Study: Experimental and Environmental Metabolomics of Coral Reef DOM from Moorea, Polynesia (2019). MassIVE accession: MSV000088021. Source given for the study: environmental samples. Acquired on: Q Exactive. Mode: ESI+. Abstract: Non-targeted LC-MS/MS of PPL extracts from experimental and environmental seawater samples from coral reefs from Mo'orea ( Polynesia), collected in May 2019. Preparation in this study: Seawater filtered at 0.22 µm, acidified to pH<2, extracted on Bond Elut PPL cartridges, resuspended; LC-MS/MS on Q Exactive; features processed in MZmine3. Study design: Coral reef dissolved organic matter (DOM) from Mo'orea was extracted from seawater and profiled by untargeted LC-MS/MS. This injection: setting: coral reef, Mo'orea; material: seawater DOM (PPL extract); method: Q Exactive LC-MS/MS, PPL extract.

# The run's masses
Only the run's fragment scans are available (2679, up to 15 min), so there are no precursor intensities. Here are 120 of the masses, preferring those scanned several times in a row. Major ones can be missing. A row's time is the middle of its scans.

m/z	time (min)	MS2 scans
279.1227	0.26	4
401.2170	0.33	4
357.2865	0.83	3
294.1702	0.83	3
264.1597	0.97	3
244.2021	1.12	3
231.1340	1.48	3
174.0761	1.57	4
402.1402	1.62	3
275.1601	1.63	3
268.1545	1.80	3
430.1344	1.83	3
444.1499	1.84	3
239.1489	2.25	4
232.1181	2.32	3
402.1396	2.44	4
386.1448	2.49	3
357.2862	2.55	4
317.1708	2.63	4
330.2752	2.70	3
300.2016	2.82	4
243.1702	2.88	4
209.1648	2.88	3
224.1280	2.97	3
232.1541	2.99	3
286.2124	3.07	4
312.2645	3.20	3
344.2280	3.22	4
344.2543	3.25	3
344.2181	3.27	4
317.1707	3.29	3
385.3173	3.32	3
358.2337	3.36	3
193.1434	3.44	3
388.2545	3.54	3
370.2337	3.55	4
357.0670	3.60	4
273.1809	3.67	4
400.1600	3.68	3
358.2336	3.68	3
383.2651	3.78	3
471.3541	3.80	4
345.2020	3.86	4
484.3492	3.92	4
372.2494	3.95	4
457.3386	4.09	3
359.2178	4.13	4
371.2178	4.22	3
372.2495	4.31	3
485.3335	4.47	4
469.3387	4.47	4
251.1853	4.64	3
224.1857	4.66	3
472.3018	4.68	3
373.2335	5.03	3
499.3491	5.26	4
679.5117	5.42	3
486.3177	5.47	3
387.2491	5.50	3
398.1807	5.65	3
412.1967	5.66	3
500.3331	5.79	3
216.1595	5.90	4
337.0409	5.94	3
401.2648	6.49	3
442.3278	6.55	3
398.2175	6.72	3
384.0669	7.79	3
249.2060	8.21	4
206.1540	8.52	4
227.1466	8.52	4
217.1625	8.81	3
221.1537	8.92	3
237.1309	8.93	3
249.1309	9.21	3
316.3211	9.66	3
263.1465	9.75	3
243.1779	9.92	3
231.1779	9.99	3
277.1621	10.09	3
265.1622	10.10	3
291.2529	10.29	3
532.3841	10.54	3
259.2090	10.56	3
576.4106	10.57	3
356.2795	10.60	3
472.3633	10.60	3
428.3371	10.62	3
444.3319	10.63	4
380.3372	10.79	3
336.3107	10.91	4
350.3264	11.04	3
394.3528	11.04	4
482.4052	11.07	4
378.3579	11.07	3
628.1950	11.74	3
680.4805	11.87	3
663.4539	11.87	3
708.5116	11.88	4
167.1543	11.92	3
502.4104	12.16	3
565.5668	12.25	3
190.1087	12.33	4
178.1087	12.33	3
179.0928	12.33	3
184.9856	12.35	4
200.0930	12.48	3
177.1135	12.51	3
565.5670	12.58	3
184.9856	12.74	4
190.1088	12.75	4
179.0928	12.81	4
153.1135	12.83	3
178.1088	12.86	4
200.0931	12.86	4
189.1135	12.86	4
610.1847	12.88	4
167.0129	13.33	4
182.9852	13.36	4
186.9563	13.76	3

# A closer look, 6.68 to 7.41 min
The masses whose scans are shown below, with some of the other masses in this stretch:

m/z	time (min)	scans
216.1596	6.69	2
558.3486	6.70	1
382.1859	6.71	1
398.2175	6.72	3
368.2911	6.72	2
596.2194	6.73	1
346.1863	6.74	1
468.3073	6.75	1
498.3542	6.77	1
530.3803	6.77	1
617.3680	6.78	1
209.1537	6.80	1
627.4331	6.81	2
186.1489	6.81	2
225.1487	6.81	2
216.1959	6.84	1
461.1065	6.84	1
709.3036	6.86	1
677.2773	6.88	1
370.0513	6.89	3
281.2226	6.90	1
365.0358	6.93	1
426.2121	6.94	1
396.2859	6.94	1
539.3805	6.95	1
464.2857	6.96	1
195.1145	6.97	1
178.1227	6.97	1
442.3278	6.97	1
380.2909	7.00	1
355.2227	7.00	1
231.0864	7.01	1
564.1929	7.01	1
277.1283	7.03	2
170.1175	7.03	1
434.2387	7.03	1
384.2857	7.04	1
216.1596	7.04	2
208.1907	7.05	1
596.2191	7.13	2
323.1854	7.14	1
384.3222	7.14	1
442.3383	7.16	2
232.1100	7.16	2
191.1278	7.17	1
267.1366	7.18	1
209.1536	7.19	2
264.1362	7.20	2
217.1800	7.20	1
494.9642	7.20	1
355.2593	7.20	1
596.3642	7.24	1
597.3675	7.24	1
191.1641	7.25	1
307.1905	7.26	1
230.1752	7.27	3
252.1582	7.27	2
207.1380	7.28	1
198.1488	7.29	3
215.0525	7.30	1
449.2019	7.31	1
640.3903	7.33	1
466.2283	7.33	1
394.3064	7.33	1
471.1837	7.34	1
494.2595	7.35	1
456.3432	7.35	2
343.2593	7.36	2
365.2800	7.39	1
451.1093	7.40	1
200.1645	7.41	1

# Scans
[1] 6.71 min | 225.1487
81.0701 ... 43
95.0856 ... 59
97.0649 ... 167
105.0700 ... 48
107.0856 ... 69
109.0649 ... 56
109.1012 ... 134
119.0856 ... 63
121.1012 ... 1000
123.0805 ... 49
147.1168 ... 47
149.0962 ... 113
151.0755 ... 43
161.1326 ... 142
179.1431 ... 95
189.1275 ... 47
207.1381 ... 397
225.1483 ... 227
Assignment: Ion C13H21O3+, likely [M+H]+ of C13H20O3; structure open.
Assigned peaks: 81.0701 = C6H9+; 95.0856 = C7H11+; 97.0649 = C6H9O+; 105.0700 = C8H9+; 107.0856 = C8H11+; 109.0649 = C7H9O+; 109.1012 = C8H13+; 119.0856 = C9H11+; 121.1012 = C9H13+; 123.0805 = C8H11O+; 147.1168 = C11H15+; 149.0962 = C10H13O+; 151.0755 = C9H11O2+; 161.1326 = C12H17+; 179.1431 = C12H19O+; 189.1275 = C13H17O+; 207.1381 = C13H19O2+; 225.1483 = C13H21O3+ (precursor)

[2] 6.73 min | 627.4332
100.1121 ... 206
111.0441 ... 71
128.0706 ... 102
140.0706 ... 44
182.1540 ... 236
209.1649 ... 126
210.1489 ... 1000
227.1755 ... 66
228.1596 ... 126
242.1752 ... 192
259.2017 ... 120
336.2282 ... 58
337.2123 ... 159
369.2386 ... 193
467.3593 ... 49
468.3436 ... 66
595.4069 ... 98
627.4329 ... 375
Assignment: Ion C32H59N4O8+, likely [M+H]+ of C32H58N4O8; structure open. Class: Fatty Acyls.
Assigned peaks: 100.1121 = C6H14N+; 111.0441 = C6H7O2+; 128.0706 = C6H10NO2+; 140.0706 = C7H10NO2+; 182.1540 = C11H20NO+; 209.1649 = C12H21N2O+; 210.1489 = C12H20NO2+; 227.1755 = C12H23N2O2+; 228.1596 = C12H22NO3+; 242.1752 = C13H24NO3+; 259.2017 = C13H27N2O3+; 336.2282 = C18H30N3O3+; 337.2123 = C18H29N2O4+; 369.2386 = C19H33N2O5+; 468.3436 = C25H46N3O5+; 595.4069 = C31H55N4O7+; 627.4329 = C32H59N4O8+ (precursor)

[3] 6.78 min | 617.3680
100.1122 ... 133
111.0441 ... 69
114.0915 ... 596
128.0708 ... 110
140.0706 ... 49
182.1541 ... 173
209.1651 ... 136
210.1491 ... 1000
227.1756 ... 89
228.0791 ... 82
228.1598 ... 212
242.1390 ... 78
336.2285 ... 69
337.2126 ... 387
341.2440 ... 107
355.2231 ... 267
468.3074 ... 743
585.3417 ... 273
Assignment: Neutral losses: CH4O to 585.3417. Low-mass fragments fit 128.0708 C6H10NO2+, 114.0915 C6H12NO+, 111.0441 C6H7O2+, 100.1122 C6H14N+. No confident formula. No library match.

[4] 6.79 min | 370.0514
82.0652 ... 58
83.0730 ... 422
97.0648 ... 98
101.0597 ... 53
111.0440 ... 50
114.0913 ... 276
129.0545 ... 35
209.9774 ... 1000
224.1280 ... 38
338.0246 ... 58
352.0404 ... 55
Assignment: Likely metal adduct ion.

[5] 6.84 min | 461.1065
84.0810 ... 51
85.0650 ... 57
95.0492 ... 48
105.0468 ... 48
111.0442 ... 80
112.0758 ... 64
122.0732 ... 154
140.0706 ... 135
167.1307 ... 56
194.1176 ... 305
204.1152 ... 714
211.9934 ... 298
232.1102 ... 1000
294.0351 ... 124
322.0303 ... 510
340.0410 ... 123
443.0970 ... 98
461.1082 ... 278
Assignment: Low-mass fragments fit 140.0706 C7H10NO2+, 112.0758 C6H10NO+, 111.0442 C6H7O2+, 85.0650 C5H9O+, 84.0810 C5H10N+. Ranked ion formulas (unconfirmed): C16H22N4O10P+ 0.30. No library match.

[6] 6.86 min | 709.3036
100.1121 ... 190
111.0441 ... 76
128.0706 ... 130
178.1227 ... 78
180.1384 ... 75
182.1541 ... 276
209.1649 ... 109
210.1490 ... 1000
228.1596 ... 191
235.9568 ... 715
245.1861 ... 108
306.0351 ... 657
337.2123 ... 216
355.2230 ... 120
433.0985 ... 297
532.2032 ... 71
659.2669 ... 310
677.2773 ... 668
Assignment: Neutral losses: CH4O to 677.2773. Low-mass fragments fit 128.0706 C6H10NO2+, 111.0441 C6H7O2+, 100.1121 C6H14N+. No confident formula. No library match.

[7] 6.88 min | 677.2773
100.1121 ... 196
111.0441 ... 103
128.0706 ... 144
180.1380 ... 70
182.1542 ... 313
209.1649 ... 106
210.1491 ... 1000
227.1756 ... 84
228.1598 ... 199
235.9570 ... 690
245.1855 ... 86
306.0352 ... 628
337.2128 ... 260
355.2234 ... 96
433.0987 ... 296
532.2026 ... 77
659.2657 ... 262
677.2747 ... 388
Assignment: Neutral losses: H2O to 659.2657. Low-mass fragments fit 128.0706 C6H10NO2+, 111.0441 C6H7O2+, 100.1121 C6H14N+. Ranked ion formulas (unconfirmed): C33H46ClN4O7S+ 0.09. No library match.

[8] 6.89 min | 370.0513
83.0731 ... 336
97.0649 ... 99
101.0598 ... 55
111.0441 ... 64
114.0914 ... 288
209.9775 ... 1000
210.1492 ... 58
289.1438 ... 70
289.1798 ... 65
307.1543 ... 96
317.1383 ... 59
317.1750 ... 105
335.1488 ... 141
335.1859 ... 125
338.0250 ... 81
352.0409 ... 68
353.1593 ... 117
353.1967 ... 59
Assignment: Likely metal adduct ion.

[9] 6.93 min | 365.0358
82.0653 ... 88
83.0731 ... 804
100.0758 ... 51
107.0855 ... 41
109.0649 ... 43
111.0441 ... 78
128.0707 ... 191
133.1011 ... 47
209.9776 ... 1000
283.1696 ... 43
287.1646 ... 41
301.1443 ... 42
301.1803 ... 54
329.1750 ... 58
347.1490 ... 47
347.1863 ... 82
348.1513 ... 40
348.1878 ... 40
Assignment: Low-mass fragments fit 128.0707 C6H10NO2+, 111.0441 C6H7O2+, 100.0758 C5H10NO+, 82.0653 C5H8N+. Ranked ion formulas (unconfirmed): C16H14ClN2O4S+ 0.41. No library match.

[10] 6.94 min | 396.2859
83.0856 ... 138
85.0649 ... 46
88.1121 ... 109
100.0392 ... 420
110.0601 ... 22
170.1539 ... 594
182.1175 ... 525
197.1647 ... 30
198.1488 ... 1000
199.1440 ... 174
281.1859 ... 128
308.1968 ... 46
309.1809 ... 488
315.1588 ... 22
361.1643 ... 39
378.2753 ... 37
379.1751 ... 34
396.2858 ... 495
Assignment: Ion C21H38N3O4+, likely [M+H]+ of C21H37N3O4; structure open.
Assigned peaks: 83.0856 = C6H11+; 85.0649 = C5H9O+; 88.1121 = C5H14N+; 100.0392 = C4H6NO2+; 170.1539 = C10H20NO+; 182.1175 = C10H16NO2+; 198.1488 = C11H20NO2+; 199.1440 = C10H19N2O2+; 281.1859 = C15H25N2O3+; 308.1968 = C16H26N3O3+; 309.1809 = C16H25N2O4+; 396.2858 = C21H38N3O4+ (precursor)

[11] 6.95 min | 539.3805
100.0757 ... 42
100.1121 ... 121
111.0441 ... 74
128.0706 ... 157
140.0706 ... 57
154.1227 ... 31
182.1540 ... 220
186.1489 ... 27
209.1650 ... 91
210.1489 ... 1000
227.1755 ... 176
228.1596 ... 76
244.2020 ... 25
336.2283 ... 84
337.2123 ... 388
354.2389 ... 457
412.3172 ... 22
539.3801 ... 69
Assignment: Composition C28H51N4O6+; not identified further.
Assigned peaks: 100.0757 = C5H10NO+; 100.1121 = C6H14N+; 111.0441 = C6H7O2+; 128.0706 = C6H10NO2+; 140.0706 = C7H10NO2+; 182.1540 = C11H20NO+; 209.1650 = C12H21N2O+; 210.1489 = C12H20NO2+; 227.1755 = C12H23N2O2+; 228.1596 = C12H22NO3+; 336.2283 = C18H30N3O3+; 337.2123 = C18H29N2O4+; 354.2389 = C18H32N3O4+; 539.3801 = C28H51N4O6+ (precursor)

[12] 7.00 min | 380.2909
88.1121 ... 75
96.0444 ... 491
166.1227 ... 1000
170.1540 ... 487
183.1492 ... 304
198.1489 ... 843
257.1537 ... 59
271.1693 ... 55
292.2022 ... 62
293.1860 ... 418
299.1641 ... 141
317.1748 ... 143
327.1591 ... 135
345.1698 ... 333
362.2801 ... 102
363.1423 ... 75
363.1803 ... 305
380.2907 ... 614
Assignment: Composition C21H38N3O3+; not identified further.
Assigned peaks: 88.1121 = C5H14N+; 96.0444 = C5H6NO+; 166.1227 = C10H16NO+; 170.1540 = C10H20NO+; 183.1492 = C10H19N2O+; 198.1489 = C11H20NO2+; 292.2022 = C16H26N3O2+; 293.1860 = C16H25N2O3+; 362.2801 = C21H36N3O2+; 380.2907 = C21H38N3O3+ (precursor)

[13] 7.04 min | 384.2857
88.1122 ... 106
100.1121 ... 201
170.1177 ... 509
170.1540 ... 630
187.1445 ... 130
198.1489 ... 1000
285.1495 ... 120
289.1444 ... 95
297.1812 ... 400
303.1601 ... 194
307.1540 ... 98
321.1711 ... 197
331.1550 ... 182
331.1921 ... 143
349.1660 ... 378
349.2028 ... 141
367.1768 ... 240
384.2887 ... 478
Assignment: Ion C20H38N3O4+, likely [M+H]+ of C20H37N3O4; structure open.
Assigned peaks: 88.1122 = C5H14N+; 100.1121 = C6H14N+; 170.1177 = C9H16NO2+; 170.1540 = C10H20NO+; 187.1445 = C9H19N2O2+; 198.1489 = C11H20NO2+; 297.1812 = C15H25N2O4+; 384.2887 = C20H38N3O4+ (precursor)

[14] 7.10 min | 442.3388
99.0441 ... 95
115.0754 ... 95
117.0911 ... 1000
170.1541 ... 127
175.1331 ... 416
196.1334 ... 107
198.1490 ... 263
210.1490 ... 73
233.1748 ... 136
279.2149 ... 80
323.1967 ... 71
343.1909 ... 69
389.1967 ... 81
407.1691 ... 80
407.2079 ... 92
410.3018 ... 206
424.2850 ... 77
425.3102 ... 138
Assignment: Composition C21H48NO8+; not identified further. Class: Organooxygen compounds.
Assigned peaks: 99.0441 = C5H7O2+; 115.0754 = C6H11O2+; 117.0911 = C6H13O2+; 170.1541 = C10H20NO+; 175.1331 = C9H19O3+; 196.1334 = C11H18NO2+; 198.1490 = C11H20NO2+; 210.1490 = C12H20NO2+; 233.1748 = C12H25O4+; 425.3102 = C21H45O8+

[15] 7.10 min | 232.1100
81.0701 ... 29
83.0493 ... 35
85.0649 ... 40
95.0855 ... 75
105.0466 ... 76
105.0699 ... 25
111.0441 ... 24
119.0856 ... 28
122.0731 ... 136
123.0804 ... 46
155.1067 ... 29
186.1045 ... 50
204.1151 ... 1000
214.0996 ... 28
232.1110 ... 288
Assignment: Composition C11H19ClNO2+; not identified further.
Assigned peaks: 85.0649 = C5H9O+; 95.0855 = C7H11+; 105.0466 = C5H10Cl+; 122.0731 = C5H13ClN+; 123.0804 = C8H11O+; 186.1045 = C10H17ClN+; 204.1151 = C10H19ClNO+; 232.1110 = C11H19ClNO2+ (precursor)

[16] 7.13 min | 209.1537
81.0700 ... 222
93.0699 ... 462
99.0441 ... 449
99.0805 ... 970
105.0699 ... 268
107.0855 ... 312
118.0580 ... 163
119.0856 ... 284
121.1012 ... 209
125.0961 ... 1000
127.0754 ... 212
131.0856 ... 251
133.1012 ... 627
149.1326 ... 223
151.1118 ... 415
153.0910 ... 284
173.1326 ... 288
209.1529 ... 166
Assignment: Composition C13H21O2+; not identified further.
Assigned peaks: 81.0700 = C6H9+; 93.0699 = C7H9+; 99.0441 = C5H7O2+; 99.0805 = C6H11O+; 105.0699 = C8H9+; 107.0855 = C8H11+; 119.0856 = C9H11+; 121.1012 = C9H13+; 125.0961 = C8H13O+; 127.0754 = C7H11O2+; 131.0856 = C10H11+; 133.1012 = C10H13+; 149.1326 = C11H17+; 151.1118 = C10H15O+; 153.0910 = C9H13O2+; 173.1326 = C13H17+; 209.1529 = C13H21O2+ (precursor)

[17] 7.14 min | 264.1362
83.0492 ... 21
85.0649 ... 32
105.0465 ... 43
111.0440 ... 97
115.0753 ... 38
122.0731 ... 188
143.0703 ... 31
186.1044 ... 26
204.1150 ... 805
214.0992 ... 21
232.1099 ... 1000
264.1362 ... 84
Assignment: Best ion formula, uncertain: C12H23ClNO3+.
Assigned peaks: 105.0465 = C5H10Cl+; 111.0440 = C6H7O2+; 122.0731 = C5H13ClN+; 204.1150 = C10H19ClNO+; 232.1099 = C11H19ClNO2+; 264.1362 = C12H23ClNO3+ (precursor)

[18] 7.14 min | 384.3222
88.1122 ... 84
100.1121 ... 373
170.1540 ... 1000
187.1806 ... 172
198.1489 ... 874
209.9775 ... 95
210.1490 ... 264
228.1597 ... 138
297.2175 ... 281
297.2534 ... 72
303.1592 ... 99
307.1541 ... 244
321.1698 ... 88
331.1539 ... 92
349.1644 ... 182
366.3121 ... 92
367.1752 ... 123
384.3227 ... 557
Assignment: Ion C21H42N3O3+, likely [M+H]+ of C21H41N3O3; structure open.
Assigned peaks: 88.1122 = C5H14N+; 100.1121 = C6H14N+; 170.1540 = C10H20NO+; 187.1806 = C10H23N2O+; 198.1489 = C11H20NO2+; 210.1490 = C12H20NO2+; 228.1597 = C12H22NO3+; 297.2175 = C16H29N2O3+; 297.2534 = C17H33N2O2+; 366.3121 = C21H40N3O2+; 384.3227 = C21H42N3O3+ (precursor)

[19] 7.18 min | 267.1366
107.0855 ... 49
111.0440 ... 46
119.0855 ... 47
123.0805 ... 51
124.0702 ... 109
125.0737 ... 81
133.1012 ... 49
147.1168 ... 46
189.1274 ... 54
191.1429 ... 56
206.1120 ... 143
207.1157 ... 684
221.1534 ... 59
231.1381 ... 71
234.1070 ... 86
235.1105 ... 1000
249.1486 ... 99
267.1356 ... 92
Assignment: Neutral losses: CH4O to 235.1105, C2H4O2 to 207.1157. Low-mass fragments fit 123.0805 C8H11O+. No confident formula. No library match.

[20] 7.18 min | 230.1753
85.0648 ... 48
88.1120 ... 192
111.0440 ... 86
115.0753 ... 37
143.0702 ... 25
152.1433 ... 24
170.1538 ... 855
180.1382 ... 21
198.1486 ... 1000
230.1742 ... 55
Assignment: Ion C12H24NO3+, likely [M+H]+ of C12H23NO3; structure open. Class: Fatty Acyls.
Assigned peaks: 85.0648 = C5H9O+; 88.1120 = C5H14N+; 111.0440 = C6H7O2+; 170.1538 = C10H20NO+; 198.1486 = C11H20NO2+; 230.1742 = C12H24NO3+ (precursor)

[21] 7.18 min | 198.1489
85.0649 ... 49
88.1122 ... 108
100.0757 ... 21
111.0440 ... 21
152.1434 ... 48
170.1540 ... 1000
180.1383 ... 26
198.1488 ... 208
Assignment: Composition C11H20NO2+; not identified further. May be an in-source fragment.
Assigned peaks: 85.0649 = C5H9O+; 88.1122 = C5H14N+; 152.1434 = C10H18N+; 170.1540 = C10H20NO+; 198.1488 = C11H20NO2+ (precursor)

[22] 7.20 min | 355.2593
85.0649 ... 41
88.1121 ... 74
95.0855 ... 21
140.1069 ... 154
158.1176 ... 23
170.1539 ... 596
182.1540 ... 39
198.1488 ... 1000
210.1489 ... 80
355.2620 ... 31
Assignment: Ion C19H35N2O4+, likely [M+H]+ of C19H34N2O4; structure open.
Assigned peaks: 85.0649 = C5H9O+; 88.1121 = C5H14N+; 140.1069 = C8H14NO+; 170.1539 = C10H20NO+; 198.1488 = C11H20NO2+; 210.1489 = C12H20NO2+; 355.2620 = C19H35N2O4+ (precursor)

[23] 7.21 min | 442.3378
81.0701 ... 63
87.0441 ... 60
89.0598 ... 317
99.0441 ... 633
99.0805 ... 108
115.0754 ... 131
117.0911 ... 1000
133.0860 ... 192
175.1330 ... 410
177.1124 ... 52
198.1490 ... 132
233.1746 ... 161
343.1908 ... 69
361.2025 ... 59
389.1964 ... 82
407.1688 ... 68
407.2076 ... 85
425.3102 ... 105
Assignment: [M+NH4]+ of C21H44O8; a weak lead is PPG (7), CC(O)COC(C)COC(C)COC(C)COC(C)COC(C)COC(C)CO or something close to it.
Assigned peaks: 81.0701 = C6H9+; 87.0441 = C4H7O2+; 89.0598 = C4H9O2+; 99.0441 = C5H7O2+; 99.0805 = C6H11O+; 115.0754 = C6H11O2+; 117.0911 = C6H13O2+; 133.0860 = C6H13O3+; 175.1330 = C9H19O3+; 177.1124 = C8H17O4+; 198.1490 = C11H20NO2+; 233.1746 = C12H25O4+; 425.3102 = C21H45O8+

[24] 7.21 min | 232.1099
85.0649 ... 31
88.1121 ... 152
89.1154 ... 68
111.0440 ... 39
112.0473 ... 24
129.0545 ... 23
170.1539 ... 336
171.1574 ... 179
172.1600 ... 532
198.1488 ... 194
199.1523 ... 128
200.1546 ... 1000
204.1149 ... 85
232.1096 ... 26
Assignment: Best ion formula, uncertain: C11H19ClNO2+. A better scan would help confirm this. Some main peaks are unassigned, so the spectrum may be mixed.

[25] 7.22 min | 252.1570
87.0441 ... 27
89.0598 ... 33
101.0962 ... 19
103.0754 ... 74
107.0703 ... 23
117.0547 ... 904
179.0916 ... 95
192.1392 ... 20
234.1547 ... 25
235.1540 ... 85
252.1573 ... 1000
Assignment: Composition C12H23NNaO3+; not identified further. Another ion of the same compound would help confirm this.
Assigned peaks: 103.0754 = C5H11O2+; 117.0547 = C5H9O3+; 252.1573 = C12H23NNaO3+ (precursor)

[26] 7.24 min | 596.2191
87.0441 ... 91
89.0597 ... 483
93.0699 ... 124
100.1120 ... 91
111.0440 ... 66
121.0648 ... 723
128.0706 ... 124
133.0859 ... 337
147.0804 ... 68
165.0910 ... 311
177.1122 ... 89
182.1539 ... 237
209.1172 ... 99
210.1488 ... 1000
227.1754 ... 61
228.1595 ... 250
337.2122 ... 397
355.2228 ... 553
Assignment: Low-mass fragments fit 165.0910 C10H13O2+, 133.0859 C6H13O3+, 128.0706 C6H10NO2+, 121.0648 C8H9O+, 111.0440 C6H7O2+, 100.1120 C6H14N+, 93.0699 C7H9+, 89.0597 C4H9O2+, 87.0441 C4H7O2+. No confident formula. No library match.

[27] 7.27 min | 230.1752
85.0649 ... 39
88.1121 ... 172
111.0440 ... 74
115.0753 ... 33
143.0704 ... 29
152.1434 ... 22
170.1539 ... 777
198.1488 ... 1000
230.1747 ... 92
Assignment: Ion C12H24NO3+, likely [M+H]+ of C12H23NO3; structure open. Class: Fatty Acyls.
Assigned peaks: 88.1121 = C5H14N+; 111.0440 = C6H7O2+; 170.1539 = C10H20NO+; 198.1488 = C11H20NO2+; 230.1747 = C12H24NO3+ (precursor)

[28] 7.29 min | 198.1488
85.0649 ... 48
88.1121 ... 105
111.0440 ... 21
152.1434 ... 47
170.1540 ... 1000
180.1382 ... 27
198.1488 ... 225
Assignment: Composition C11H20NO2+; not identified further. May be an in-source fragment.
Assigned peaks: 85.0649 = C5H9O+; 88.1121 = C5H14N+; 152.1434 = C10H18N+; 170.1540 = C10H20NO+; 198.1488 = C11H20NO2+ (precursor)

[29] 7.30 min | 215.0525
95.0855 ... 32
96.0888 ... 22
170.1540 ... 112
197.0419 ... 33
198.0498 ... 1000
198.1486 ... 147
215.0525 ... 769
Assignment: Composition C13H11OS+; not identified further.
Assigned peaks: 198.0498 = C13H10S+•; 215.0525 = C13H11OS+ (precursor)
Candidates for C13H10OS [M+H]+, with the chance of each: 9H-thioxanthene 10-oxide, O=S1c2ccccc2Cc2ccccc21 (18%); 1-methyldibenzothiophene 5-oxide, Cc1cccc2c1-c1ccccc1S2=O (9%); 2-methyldibenzothiophene 5-oxide, Cc1ccc2c(c1)-c1ccccc1S2=O (8%); none of these (65%)

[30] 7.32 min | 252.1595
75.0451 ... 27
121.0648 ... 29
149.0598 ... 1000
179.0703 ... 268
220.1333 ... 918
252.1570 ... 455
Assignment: Ion C14H22NO3+, likely [M+H]+ of C14H21NO3; structure open.
Assigned peaks: 149.0598 = C9H9O2+; 179.0703 = C10H11O3+; 220.1333 = C13H18NO2+; 252.1570 = C14H22NO3+ (precursor)
Candidates for C14H21NO3 [M+H]+, with the chance of each: CCN(CC)C(=O)c1cccc(C(OC)OC)c1 (in silico) (14%); N,N-diethyl-4-methoxy-3-(methoxymethyl)benzamide, CCN(CC)C(=O)c1ccc(OC)c(COC)c1 (4%); none of these (82%)

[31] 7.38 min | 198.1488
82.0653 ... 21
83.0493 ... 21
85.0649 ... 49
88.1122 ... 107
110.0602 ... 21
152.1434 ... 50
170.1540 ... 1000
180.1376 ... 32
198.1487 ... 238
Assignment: Composition C11H20NO2+; not identified further. May be an in-source fragment.
Assigned peaks: 85.0649 = C5H9O+; 88.1122 = C5H14N+; 152.1434 = C10H18N+; 170.1540 = C10H20NO+; 198.1487 = C11H20NO2+ (precursor)

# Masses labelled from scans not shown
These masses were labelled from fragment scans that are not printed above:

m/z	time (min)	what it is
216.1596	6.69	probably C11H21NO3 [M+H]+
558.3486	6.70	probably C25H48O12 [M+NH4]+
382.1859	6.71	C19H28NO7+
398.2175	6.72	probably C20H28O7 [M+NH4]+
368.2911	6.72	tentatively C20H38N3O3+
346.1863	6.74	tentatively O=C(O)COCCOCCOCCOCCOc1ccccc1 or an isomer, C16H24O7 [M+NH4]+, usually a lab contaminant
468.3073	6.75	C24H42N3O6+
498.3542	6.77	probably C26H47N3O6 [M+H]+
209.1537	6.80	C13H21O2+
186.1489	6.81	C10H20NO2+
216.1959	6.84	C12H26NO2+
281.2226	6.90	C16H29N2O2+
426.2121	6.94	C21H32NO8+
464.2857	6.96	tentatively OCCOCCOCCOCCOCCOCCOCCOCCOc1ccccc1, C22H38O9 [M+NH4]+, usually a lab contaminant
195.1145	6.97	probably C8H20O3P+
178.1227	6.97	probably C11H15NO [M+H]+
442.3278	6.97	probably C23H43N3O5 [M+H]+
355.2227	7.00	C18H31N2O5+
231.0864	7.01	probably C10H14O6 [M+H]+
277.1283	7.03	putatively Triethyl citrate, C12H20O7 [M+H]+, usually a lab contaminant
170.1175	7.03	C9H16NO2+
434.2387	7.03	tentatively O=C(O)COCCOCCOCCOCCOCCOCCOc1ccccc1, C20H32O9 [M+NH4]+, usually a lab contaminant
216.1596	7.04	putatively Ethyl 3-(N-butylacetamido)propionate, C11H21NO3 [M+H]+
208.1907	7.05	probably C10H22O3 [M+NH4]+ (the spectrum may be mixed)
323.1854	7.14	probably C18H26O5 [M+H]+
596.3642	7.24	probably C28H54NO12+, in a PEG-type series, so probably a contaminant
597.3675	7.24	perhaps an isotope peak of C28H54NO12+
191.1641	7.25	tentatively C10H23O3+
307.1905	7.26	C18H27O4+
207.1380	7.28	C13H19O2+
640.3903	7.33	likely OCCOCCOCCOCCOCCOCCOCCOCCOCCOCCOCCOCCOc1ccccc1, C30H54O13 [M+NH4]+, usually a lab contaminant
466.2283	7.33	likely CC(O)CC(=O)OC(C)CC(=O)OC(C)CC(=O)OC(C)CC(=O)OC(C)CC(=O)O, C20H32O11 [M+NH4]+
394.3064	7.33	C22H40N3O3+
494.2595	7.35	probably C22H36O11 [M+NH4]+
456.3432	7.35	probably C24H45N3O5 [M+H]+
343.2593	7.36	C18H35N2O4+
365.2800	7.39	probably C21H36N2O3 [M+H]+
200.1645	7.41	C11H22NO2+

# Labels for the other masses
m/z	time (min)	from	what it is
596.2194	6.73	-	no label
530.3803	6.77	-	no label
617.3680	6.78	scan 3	no label
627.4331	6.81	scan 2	probably C32H58N4O8 [M+H]+
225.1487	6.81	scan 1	probably C13H20O3 [M+H]+
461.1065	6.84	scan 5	no label
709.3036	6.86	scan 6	no label
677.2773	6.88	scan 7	no label
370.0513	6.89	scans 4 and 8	probably a metal adduct ion
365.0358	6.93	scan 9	no label
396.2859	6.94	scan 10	probably C21H37N3O4 [M+H]+
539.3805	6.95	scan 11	C28H51N4O6+
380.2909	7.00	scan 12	C21H38N3O3+
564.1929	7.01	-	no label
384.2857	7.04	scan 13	probably C20H37N3O4 [M+H]+
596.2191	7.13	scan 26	no label
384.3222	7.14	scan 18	probably C21H41N3O3 [M+H]+
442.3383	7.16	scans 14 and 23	tentatively PPG (7) or an isomer, C21H44O8 [M+NH4]+, usually a lab contaminant
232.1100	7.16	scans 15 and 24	C11H19ClNO2+
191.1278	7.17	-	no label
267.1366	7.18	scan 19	no label
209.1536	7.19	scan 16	C13H21O2+
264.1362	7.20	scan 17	tentatively C12H23ClNO3+
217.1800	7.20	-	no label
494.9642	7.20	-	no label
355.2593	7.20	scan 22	probably C19H34N2O4 [M+H]+
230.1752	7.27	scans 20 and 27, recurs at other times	probably C12H23NO3 [M+H]+ (perhaps background, or a peak's tail)
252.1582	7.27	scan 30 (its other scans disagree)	probably C14H21NO3 [M+H]+
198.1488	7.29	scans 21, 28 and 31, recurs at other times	C11H20NO2+ (perhaps background, or a peak's tail)
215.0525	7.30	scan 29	C13H11OS+
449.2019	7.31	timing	probably [M+H]+ of the molecule that gives 466.2283 (C20H32O11)
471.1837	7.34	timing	probably [M+Na]+ of the molecule that gives 466.2283 (C20H32O11)
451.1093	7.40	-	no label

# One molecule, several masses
- At 7.33 min, 3 masses probably come from one molecule, likely CC(O)CC(=O)OC(C)CC(=O)OC(C)CC(=O)OC(C)CC(=O)OC(C)CC(=O)O (C20H32O11): 466.2283 [M+NH4]+, 449.2019 [M+H]+ and 471.1837 [M+Na]+.